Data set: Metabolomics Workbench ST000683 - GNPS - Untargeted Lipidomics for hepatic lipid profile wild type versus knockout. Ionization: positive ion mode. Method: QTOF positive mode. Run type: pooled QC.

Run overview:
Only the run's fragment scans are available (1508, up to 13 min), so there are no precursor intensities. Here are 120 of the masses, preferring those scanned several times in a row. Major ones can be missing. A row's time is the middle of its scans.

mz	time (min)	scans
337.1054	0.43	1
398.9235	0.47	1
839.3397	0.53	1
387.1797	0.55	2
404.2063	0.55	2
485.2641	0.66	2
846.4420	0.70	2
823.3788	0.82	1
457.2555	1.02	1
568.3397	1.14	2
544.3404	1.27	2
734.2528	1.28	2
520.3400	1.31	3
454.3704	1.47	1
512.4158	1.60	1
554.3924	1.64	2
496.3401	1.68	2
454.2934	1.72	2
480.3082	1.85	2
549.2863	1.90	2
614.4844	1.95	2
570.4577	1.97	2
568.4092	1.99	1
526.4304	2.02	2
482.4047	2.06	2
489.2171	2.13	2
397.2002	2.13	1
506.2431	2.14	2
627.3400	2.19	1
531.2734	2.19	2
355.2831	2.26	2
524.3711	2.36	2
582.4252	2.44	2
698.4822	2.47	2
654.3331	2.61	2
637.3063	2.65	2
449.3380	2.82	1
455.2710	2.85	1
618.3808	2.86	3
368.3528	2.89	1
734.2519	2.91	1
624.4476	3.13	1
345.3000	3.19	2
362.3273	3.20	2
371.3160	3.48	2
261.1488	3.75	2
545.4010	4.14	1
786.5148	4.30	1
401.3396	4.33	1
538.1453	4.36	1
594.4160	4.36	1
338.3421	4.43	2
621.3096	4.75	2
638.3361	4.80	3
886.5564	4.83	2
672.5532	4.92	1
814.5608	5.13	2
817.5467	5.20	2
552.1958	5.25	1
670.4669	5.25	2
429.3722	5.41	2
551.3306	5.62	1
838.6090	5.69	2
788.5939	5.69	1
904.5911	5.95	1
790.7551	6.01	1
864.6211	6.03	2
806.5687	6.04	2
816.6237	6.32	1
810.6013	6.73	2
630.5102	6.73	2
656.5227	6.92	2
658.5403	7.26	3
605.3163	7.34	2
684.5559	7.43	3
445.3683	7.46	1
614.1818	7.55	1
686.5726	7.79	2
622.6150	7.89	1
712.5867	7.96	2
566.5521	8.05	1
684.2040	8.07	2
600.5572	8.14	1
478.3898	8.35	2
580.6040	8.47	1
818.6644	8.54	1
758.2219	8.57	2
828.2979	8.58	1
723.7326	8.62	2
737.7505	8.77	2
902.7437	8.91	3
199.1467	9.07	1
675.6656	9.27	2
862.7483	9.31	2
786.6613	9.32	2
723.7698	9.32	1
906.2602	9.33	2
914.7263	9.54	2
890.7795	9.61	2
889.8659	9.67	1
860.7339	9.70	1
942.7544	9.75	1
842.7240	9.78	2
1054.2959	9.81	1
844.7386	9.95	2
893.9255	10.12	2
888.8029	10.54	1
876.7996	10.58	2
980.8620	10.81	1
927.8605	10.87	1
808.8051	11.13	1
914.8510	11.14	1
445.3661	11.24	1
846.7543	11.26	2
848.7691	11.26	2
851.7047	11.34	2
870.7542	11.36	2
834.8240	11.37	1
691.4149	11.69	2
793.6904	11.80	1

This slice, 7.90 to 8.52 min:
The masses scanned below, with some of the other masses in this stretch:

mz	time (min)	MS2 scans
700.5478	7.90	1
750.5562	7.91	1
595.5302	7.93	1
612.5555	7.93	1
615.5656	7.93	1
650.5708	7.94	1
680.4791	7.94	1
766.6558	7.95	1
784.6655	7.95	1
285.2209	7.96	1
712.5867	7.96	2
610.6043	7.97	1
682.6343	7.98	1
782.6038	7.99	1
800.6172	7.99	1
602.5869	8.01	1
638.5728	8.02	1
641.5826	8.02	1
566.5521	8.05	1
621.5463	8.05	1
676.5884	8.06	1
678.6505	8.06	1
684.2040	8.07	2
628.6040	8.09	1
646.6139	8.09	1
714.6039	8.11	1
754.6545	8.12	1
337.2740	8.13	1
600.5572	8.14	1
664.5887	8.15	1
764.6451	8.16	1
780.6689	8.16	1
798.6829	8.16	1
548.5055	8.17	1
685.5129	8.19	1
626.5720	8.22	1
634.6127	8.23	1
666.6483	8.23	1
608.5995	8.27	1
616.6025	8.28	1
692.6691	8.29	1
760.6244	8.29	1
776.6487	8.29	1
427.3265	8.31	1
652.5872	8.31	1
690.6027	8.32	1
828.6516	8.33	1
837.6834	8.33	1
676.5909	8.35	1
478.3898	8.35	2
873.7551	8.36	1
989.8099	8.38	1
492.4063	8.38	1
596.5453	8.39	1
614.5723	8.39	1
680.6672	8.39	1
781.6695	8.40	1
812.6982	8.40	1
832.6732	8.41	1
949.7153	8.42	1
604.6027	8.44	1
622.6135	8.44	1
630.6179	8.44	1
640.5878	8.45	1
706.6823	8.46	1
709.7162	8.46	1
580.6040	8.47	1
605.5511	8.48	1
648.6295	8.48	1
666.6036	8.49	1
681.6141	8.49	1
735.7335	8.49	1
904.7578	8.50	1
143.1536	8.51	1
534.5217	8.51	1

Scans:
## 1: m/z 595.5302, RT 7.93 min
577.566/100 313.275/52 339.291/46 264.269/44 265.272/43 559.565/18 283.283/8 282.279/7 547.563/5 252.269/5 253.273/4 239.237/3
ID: Best ion formula, uncertain: C37H71O5+. Much of the strong signal is not assigned to this ion.

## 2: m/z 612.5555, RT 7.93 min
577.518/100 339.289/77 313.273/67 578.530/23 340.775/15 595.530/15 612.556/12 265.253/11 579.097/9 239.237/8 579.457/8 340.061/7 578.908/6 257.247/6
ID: Level 3: DG 16:0_18:1 | C37H70O5 | [M+NH4]+.
Peak assignments: 239.237 C16H31O+; 257.247 C16H33O2+; 265.253 C18H33O+; 313.273 C19H37O3+; 339.289 C21H39O3+; 577.518 C37H69O4+ (H2O + NH3 lost); 595.530 C37H71O5+ (NH3 lost); 612.556 C37H74NO5+ (precursor)

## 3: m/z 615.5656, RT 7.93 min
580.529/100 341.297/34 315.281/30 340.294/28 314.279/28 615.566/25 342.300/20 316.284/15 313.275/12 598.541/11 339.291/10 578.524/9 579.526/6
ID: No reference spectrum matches. No confident formula. Precursor loses NH3 to 598.541, H2O + NH3 to 580.529.

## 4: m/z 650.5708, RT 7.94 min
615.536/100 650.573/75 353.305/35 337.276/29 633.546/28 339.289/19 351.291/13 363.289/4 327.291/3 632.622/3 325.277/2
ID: Fragments are those of a diacylglycerol. Mass fits DG 37:3, C40H72O5, as [M+NH4]+.
Peak assignments: 337.276 C21H37O3+; 339.289 C21H39O3+; 351.291 C22H39O3+; 353.305 C22H41O3+; 615.536 C40H71O4+ (H2O + NH3 lost); 633.546 C40H73O5+ (NH3 lost); 650.573 C40H76NO5+ (precursor)

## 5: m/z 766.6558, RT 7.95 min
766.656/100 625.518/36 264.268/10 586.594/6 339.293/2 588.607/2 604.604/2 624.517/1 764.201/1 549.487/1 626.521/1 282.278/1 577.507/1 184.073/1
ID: Best ion formula, uncertain: C46H88NO7+.

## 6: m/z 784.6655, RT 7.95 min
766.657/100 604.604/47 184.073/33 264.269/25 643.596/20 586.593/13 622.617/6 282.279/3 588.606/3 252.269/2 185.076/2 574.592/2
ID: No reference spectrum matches. No confident formula. Precursor loses H2O to 766.657, C6H12O6 to 604.604.

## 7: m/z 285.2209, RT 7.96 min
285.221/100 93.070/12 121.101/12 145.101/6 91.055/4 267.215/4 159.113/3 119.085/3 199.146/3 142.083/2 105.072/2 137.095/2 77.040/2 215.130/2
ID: The ion is C20H29O+. Confidence 1.00.
Peak assignments: 91.055 C7H7+ (C13H22O lost); 93.070 C7H9+ (C13H20O lost); 119.085 C9H11+ (C11H18O lost); 121.101 C9H13+ (C11H16O lost); 145.101 C11H13+ (C9H16O lost); 285.221 C20H29O+ (precursor)
Candidates for C20H28O [M+H]+, with the chance of each: Lynestrenol, C#CC1(O)CCC2C3CCC4=CCCCC4C3CCC21C: 0.28; 3,4-didehydro retinol, CC(C=CC1=C(C)C=CCC1(C)C)=CC=CC(C)=CCO: 0.07; Cingestol, C#CC1(O)CCC2C3CC=C4CCCCC4C3CCC21C: 0.06; CC12C=CCC1C1CCC3=CC(=O)CCCC3(C)C1CC2: 0.05; something else: 0.54

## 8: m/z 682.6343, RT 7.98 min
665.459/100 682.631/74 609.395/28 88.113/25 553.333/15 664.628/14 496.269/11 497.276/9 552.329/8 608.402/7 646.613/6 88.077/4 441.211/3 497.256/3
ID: Best ion formula, uncertain: C42H84NO5+. Much of the strong signal is not assigned to this ion.

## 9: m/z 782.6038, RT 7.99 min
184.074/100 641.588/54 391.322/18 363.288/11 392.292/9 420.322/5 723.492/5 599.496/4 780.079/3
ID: Precursor ion composition C45H85NO7P+; no structure assigned.
Peak assignments: 184.074 C5H15NO4P+; 363.288 C23H39O3+; 391.322 C25H43O3+; 392.292 C20H43NO4P+; 420.322 C22H47NO4P+; 641.588 C43H77O3+ (C2H8NO4P lost)

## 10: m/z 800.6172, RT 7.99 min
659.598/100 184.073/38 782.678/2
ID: The ion is C45H87NO8P+. Confidence 0.95.
Peak assignments: 184.073 C5H15NO4P+; 659.598 C43H79O4+ (C2H8NO4P lost)

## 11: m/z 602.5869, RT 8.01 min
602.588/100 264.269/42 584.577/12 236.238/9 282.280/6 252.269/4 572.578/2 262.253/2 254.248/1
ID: The ion is C40H76NO2+. Confidence 0.98.
Peak assignments: 236.238 C16H30N+; 252.269 C17H34N+; 262.253 C18H32N+; 264.269 C18H34N+; 282.280 C18H36NO+; 572.578 C39H74NO+ (CH2O lost); 584.577 C40H74NO+ (H2O lost); 602.588 C40H76NO2+ (precursor)

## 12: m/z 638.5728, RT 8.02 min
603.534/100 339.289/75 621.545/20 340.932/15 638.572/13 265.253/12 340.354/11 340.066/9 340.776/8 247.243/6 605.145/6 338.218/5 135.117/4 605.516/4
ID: Lipid: DG 18:1_18:1 (C39H72O5, [M+NH4]+). Double-bond positions are not determined.
Peak assignments: 247.243 C18H31+; 265.253 C18H33O+; 339.289 C21H39O3+; 603.534 C39H71O4+ (H2O + NH3 lost); 621.545 C39H73O5+ (NH3 lost); 638.572 C39H76NO5+ (precursor)

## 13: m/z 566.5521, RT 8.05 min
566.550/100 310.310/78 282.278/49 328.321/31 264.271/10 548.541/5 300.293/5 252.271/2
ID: Ion C36H72NO3+, likely [M+H]+ of C36H71NO3; structure open. Confidence 0.97. Likely class: Fatty Acyls.
Peak assignments: 282.278 C18H36NO+; 310.310 C20H40NO+; 328.321 C20H42NO2+; 548.541 C36H70NO2+ (H2O lost); 566.550 C36H72NO3+ (precursor)
Candidates for C36H71NO3 [M+H]+, with the chance of each: N-hexadecanoyl-N-(2-hydroxyethyl)octadecanamide, CCCCCCCCCCCCCCCCCC(=O)N(CCO)C(=O)CCCCCCCCCCCCCCC: 0.06; CCCCCCCCCCCCCCCCCC(=O)NCCOC(=O)CCCCCCCCCCCCCCC (in silico): 0.03; CCCCCCCCCCCCCCCCCC(=O)OCCNC(=O)CCCCCCCCCCCCCCC (in silico): 0.03; something else: 0.88

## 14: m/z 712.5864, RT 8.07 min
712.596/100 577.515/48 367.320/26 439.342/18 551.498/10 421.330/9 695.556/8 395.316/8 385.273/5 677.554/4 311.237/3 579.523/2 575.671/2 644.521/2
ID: diacylglycerol; DG 20:1_22:6; C45H74O5; [M+NH4]+. Chain lengths come from the fragments; sn-positions and double-bond positions are open.
Peak assignments: 311.237 C22H31O+; 367.320 C23H43O3+; 385.273 C25H37O3+; 395.316 C24H43O4+; 421.330 C26H45O4+; 439.342 C26H47O5+; 677.554 C45H73O4+ (H2O + NH3 lost); 712.596 C45H78NO5+ (precursor)

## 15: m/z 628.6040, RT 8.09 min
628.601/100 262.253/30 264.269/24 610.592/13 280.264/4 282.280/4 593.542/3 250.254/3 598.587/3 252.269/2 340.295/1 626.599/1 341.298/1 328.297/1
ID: The ion is C42H78NO2+. Confidence 0.99.
Peak assignments: 250.254 C17H32N+; 252.269 C17H34N+; 262.253 C18H32N+; 264.269 C18H34N+; 280.264 C18H34NO+; 282.280 C18H36NO+; 610.592 C42H76NO+ (H2O lost); 628.601 C42H78NO2+ (precursor)

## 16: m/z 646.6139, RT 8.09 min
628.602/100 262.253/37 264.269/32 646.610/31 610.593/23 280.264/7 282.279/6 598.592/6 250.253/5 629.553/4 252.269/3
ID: [M+H]+ of Cer 42:3;O2, C42H79NO3 (rule-based lipid annotation).
Peak assignments: 250.253 C17H32N+; 262.253 C18H32N+; 264.269 C18H34N+; 280.264 C18H34NO+; 282.279 C18H36NO+; 598.592 C41H76NO+ (CH4O2 lost); 610.593 C42H76NO+ (2 H2O lost); 628.602 C42H78NO2+ (H2O lost); 646.610 C42H80NO3+ (precursor)

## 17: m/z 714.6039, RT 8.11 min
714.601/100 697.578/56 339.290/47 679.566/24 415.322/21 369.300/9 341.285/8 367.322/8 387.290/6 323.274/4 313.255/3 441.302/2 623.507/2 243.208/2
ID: DG 18:1_24:5, C45H76O5, [M+NH4]+; diacylglycerol by its class-specific fragments. Chain lengths come from the fragments; sn-positions and double-bond positions are open.
Peak assignments: 313.255 C22H33O+; 323.274 C24H35+; 339.290 C21H39O3+; 341.285 C24H37O+; 367.322 C23H43O3+; 369.300 C22H41O4+; 387.290 C25H39O3+; 415.322 C27H43O3+; 679.566 C45H75O4+ (H2O + NH3 lost); 697.578 C45H77O5+ (NH3 lost); 714.601 C45H80NO5+ (precursor)

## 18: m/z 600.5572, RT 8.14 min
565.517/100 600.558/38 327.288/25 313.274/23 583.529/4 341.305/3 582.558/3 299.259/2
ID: The fragments point to diacylglycerol: DG 16:0_17:0, C36H70O5, [M+NH4]+. Branching and the place of the chain on the backbone are not determined.
Peak assignments: 313.274 C19H37O3+; 327.288 C20H39O3+; 565.517 C36H69O4+ (H2O + NH3 lost); 583.529 C36H71O5+ (NH3 lost); 600.558 C36H74NO5+ (precursor)

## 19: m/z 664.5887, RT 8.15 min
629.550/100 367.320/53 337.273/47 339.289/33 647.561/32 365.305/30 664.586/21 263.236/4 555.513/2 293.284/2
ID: Fragments are those of a diacylglycerol. Mass fits DG 38:3, C41H74O5, as [M+NH4]+. Sum composition; the individual chains are not resolved.
Peak assignments: 337.273 C21H37O3+; 339.289 C21H39O3+; 365.305 C23H41O3+; 367.320 C23H43O3+; 629.550 C41H73O4+ (H2O + NH3 lost); 647.561 C41H75O5+ (NH3 lost); 664.586 C41H78NO5+ (precursor)

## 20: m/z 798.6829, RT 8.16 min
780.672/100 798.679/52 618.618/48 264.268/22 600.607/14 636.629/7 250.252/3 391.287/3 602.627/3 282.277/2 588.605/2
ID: Ion C47H92NO8+, likely [M+H]+ of C47H91NO8; structure open. Confidence 1.00.
Peak assignments: 264.268 C18H34N+; 600.607 C41H78NO+ (C6H14O7 lost); 618.618 C41H80NO2+ (C6H12O6 lost); 636.629 C41H82NO3+ (C6H10O5 lost); 780.672 C47H90NO7+ (H2O lost); 798.679 C47H92NO8+ (precursor)

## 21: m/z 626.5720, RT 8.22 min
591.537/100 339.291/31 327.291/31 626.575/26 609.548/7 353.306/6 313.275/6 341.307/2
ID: diacylglycerol; DG 17:0_18:1; C38H72O5; [M+NH4]+.
Peak assignments: 313.275 C19H37O3+; 327.291 C20H39O3+; 339.291 C21H39O3+; 353.306 C22H41O3+; 591.537 C38H71O4+ (H2O + NH3 lost); 609.548 C38H73O5+ (NH3 lost); 626.575 C38H76NO5+ (precursor)

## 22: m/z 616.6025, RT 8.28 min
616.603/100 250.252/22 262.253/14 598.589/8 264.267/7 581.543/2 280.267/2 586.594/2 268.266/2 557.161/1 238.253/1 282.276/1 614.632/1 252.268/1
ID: The ion is C41H78NO2+. Confidence 1.00.
Peak assignments: 238.253 C16H32N+; 250.252 C17H32N+; 262.253 C18H32N+; 586.594 C40H76NO+ (CH2O lost); 598.589 C41H76NO+ (H2O lost); 616.603 C41H78NO2+ (precursor)

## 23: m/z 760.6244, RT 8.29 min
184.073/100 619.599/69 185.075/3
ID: The ion is C43H87NO7P+. Confidence 0.94. Likely class: Glycerophospholipids.
Peak assignments: 184.073 C5H15NO4P+; 619.599 C41H79O3+ (C2H8NO4P lost)

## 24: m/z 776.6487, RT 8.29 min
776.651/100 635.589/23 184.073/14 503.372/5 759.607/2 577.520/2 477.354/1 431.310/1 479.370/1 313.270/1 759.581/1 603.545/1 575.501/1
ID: [M+H]+ of PC O-36:0, C44H90NO7P (rule-based lipid annotation).
Peak assignments: 184.073 C5H15NO4P+; 776.651 C44H91NO7P+ (precursor)

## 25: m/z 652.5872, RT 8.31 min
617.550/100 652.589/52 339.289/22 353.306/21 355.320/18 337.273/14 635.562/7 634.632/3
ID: Fragments are those of a diacylglycerol. Mass fits DG 37:2, C40H74O5, as [M+NH4]+. Only the total of carbons and double bonds is known.
Peak assignments: 337.273 C21H37O3+; 339.289 C21H39O3+; 353.306 C22H41O3+; 355.320 C22H43O3+; 617.550 C40H73O4+ (H2O + NH3 lost); 635.562 C40H75O5+ (NH3 lost); 652.589 C40H78NO5+ (precursor)

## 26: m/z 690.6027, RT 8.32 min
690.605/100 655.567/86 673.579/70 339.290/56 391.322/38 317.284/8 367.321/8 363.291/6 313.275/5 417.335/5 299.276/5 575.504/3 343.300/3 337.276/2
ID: [M+NH4]+ of DG 18:1_22:3, C43H76O5 (rule-based lipid annotation).
Peak assignments: 299.276 C22H35+; 313.275 C19H37O3+; 317.284 C22H37O+; 339.290 C21H39O3+; 363.291 C23H39O3+; 367.321 C23H43O3+; 391.322 C25H43O3+; 417.335 C27H45O3+; 655.567 C43H75O4+ (H2O + NH3 lost); 673.579 C43H77O5+ (NH3 lost); 690.605 C43H80NO5+ (precursor)

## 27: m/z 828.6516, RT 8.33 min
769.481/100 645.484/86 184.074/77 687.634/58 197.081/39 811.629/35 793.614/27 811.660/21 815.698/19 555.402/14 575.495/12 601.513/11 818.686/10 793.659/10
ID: Precursor ion composition C47H91NO8P+; no structure assigned.
Peak assignments: 184.074 C5H15NO4P+; 197.081 C10H13O4+; 555.402 C28H60O8P+; 645.484 C36H70O7P+ (C11H21NO lost); 687.634 C45H83O4+ (C2H8NO4P lost); 793.614 C47H86O7P+ (H2O + NH3 lost)

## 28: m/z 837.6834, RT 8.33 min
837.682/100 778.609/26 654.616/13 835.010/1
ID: [M+Na]+ of SM 42:1;O2, C47H95N2O6P. Confidence 0.94.
Peak assignments: 778.609 C44H86NNaO6P+ (C3H9N lost); 837.682 C47H95N2NaO6P+ (precursor)

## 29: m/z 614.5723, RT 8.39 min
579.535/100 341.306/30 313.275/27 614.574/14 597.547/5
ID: Lipid: DG 16:0_18:0 (C37H72O5, [M+NH4]+). The spectrum gives chain length, not branching or attachment site.
Peak assignments: 313.275 C19H37O3+; 341.306 C21H41O3+; 579.535 C37H71O4+ (H2O + NH3 lost); 597.547 C37H73O5+ (NH3 lost); 614.574 C37H76NO5+ (precursor)

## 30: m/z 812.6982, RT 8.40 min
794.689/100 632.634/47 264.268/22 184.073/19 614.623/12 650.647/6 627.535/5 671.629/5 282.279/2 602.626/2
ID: Ion C48H94NO8+, likely [M+H]+ of C48H93NO8; structure open. Confidence 1.00.
Peak assignments: 264.268 C18H34N+; 614.623 C42H80NO+ (C6H14O7 lost); 632.634 C42H82NO2+ (C6H12O6 lost); 650.647 C42H84NO3+ (C6H10O5 lost); 794.689 C48H92NO7+ (H2O lost)

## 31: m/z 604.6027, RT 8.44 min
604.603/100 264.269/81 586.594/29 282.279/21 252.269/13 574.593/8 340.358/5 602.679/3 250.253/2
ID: The ion is C40H78NO2+. Confidence 1.00.
Peak assignments: 252.269 C17H34N+; 264.269 C18H34N+; 282.279 C18H36NO+; 340.358 C22H46NO+; 574.593 C39H76NO+ (CH2O lost); 586.594 C40H76NO+ (H2O lost); 604.603 C40H78NO2+ (precursor)

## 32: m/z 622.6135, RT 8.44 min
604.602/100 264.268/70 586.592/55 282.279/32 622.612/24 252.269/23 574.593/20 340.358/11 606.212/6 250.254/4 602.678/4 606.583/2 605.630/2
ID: [M+H]+ of Cer 18:1;O2/22:0, C40H79NO3 (rule-based lipid annotation). Double-bond positions are not determined.
Peak assignments: 250.254 C17H32N+; 252.269 C17H34N+; 264.268 C18H34N+; 282.279 C18H36NO+; 340.358 C22H46NO+; 574.593 C39H76NO+ (CH4O2 lost); 586.592 C40H76NO+ (2 H2O lost); 604.602 C40H78NO2+ (H2O lost); 622.612 C40H80NO3+ (precursor)

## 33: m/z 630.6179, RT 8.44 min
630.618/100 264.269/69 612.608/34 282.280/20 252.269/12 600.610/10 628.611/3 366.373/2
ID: The ion is C42H80NO2+. Confidence 1.00.
Peak assignments: 252.269 C17H34N+; 264.269 C18H34N+; 282.280 C18H36NO+; 600.610 C41H78NO+ (CH2O lost); 612.608 C42H78NO+ (H2O lost)

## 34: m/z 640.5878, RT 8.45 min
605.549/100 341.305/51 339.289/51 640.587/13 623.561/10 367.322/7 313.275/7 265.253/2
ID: The fragments point to diacylglycerol: DG 18:0_18:1, C39H74O5, [M+NH4]+.
Peak assignments: 313.275 C19H37O3+; 339.289 C21H39O3+; 341.305 C21H41O3+; 367.322 C23H43O3+; 605.549 C39H73O4+ (H2O + NH3 lost); 623.561 C39H75O5+ (NH3 lost); 640.587 C39H78NO5+ (precursor)

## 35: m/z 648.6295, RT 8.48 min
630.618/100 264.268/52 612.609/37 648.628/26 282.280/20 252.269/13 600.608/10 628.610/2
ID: The fragments point to ceramide: Cer 18:1;O2/24:1, C42H81NO3, [M+H]+. Double-bond positions are not determined.
Peak assignments: 252.269 C17H34N+; 264.268 C18H34N+; 282.280 C18H36NO+; 600.608 C41H78NO+ (CH4O2 lost); 612.609 C42H78NO+ (2 H2O lost); 630.618 C42H80NO2+ (H2O lost); 648.628 C42H82NO3+ (precursor)

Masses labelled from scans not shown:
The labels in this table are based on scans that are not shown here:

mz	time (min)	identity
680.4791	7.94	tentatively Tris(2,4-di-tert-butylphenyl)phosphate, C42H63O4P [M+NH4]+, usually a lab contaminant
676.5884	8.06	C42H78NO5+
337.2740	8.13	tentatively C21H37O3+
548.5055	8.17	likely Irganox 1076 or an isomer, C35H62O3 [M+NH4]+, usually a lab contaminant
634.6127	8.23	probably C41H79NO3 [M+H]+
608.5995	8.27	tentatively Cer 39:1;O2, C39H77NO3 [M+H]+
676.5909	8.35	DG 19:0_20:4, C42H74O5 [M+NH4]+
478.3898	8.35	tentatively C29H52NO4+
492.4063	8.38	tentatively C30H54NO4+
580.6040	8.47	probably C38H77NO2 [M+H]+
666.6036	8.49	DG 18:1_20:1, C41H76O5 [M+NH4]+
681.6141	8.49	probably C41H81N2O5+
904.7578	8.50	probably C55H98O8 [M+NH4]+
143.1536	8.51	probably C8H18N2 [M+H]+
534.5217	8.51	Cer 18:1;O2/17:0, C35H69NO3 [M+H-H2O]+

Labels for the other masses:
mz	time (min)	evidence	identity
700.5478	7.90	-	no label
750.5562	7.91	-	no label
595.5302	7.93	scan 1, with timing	probably [M+H]+ of the molecule that gives 612.5555 (DG 16:0_18:1)
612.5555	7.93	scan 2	DG 16:0_18:1, C37H70O5 [M+NH4]+
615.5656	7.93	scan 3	no label
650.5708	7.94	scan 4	DG 37:3, C40H72O5 [M+NH4]+
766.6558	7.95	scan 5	tentatively C46H88NO7+
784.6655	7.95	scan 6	no label
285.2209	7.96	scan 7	C20H29O+
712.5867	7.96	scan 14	DG 20:1_22:6, C45H74O5 [M+NH4]+
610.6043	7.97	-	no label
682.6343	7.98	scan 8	tentatively C42H84NO5+ (the spectrum may be mixed)
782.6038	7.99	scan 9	C45H85NO7P+
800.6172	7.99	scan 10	C45H87NO8P+
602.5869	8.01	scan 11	C40H76NO2+
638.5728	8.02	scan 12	DG 18:1_18:1, C39H72O5 [M+NH4]+
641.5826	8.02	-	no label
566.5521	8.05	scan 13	probably C36H71NO3 [M+H]+
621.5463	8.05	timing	probably [M+H]+ of the molecule that gives 638.5728 (DG 18:1_18:1)
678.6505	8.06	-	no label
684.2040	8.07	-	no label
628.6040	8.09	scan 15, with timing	probably [M+H-H2O]+ of the molecule that gives 646.6139 (Cer 42:3;O2)
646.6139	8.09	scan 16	Cer 42:3;O2, C42H79NO3 [M+H]+
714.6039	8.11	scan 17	DG 18:1_24:5, C45H76O5 [M+NH4]+
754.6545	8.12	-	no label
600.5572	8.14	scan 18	DG 16:0_17:0, C36H70O5 [M+NH4]+
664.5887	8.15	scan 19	DG 38:3, C41H74O5 [M+NH4]+
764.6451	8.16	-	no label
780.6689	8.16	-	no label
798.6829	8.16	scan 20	probably C47H91NO8 [M+H]+
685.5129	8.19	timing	probably [M+K]+ of the molecule that gives 664.5887 (DG 38:3)
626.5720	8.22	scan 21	DG 17:0_18:1, C38H72O5 [M+NH4]+
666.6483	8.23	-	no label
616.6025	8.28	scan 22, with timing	probably [M+H-H2O]+ of the molecule that gives 634.6127 (C41H79NO3)
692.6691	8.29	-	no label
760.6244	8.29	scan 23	C43H87NO7P+
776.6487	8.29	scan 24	PC O-36:0, C44H90NO7P [M+H]+
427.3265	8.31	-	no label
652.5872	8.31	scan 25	DG 37:2, C40H74O5 [M+NH4]+
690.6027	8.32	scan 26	DG 18:1_22:3, C43H76O5 [M+NH4]+
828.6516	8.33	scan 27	C47H91NO8P+
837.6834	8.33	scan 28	SM 42:1;O2, C47H95N2O6P [M+Na]+
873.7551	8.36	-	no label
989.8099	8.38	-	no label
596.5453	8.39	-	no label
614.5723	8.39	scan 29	DG 16:0_18:0, C37H72O5 [M+NH4]+
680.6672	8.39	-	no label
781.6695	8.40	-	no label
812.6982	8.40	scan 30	probably C48H93NO8 [M+H]+
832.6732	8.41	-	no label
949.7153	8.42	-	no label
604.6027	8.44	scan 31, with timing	probably [M+H-H2O]+ of the molecule that gives 622.6135 (Cer 18:1;O2/22:0)
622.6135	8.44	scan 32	Cer 18:1;O2/22:0, C40H79NO3 [M+H]+
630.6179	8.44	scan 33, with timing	probably [M+H-H2O]+ of the molecule that gives 648.6295 (Cer 18:1;O2/24:1)
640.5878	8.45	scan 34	DG 18:0_18:1, C39H74O5 [M+NH4]+
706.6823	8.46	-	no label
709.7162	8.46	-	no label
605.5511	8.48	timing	probably [M+H-H2O]+ of the molecule that gives 640.5878 (DG 18:0_18:1)
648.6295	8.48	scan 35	Cer 18:1;O2/24:1, C42H81NO3 [M+H]+
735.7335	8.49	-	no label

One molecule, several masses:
- At 7.93 min, 2 masses probably come from one molecule, DG 16:0_18:1 (C37H70O5): 612.5555 [M+NH4]+ and 595.5302 [M+H]+.
- At 8.02 min, 2 masses probably come from one molecule, DG 18:1_18:1 (C39H72O5): 638.5728 [M+NH4]+ and 621.5463 [M+H]+.
- At 8.09 min, 2 masses probably come from one molecule, Cer 42:3;O2 (C42H79NO3): 646.6139 [M+H]+ and 628.6040 [M+H-H2O]+.
- At 8.15 min, 2 masses probably come from one molecule, DG 38:3 (C41H74O5): 664.5887 [M+NH4]+ and 685.5129 [M+K]+.
- At 8.23 min, 2 masses probably come from one molecule, C41H79NO3: 634.6127 [M+H]+ and 616.6025 [M+H-H2O]+.
- At 8.44 min, 2 masses probably come from one molecule, Cer 18:1;O2/22:0 (C40H79NO3): 622.6135 [M+H]+ and 604.6027 [M+H-H2O]+.
- At 8.45 min, 2 masses probably come from one molecule, DG 18:0_18:1 (C39H74O5): 640.5878 [M+NH4]+ and 605.5511 [M+H-H2O]+.
- At 8.48 min, 2 masses probably come from one molecule, Cer 18:1;O2/24:1 (C42H81NO3): 648.6295 [M+H]+ and 630.6179 [M+H-H2O]+.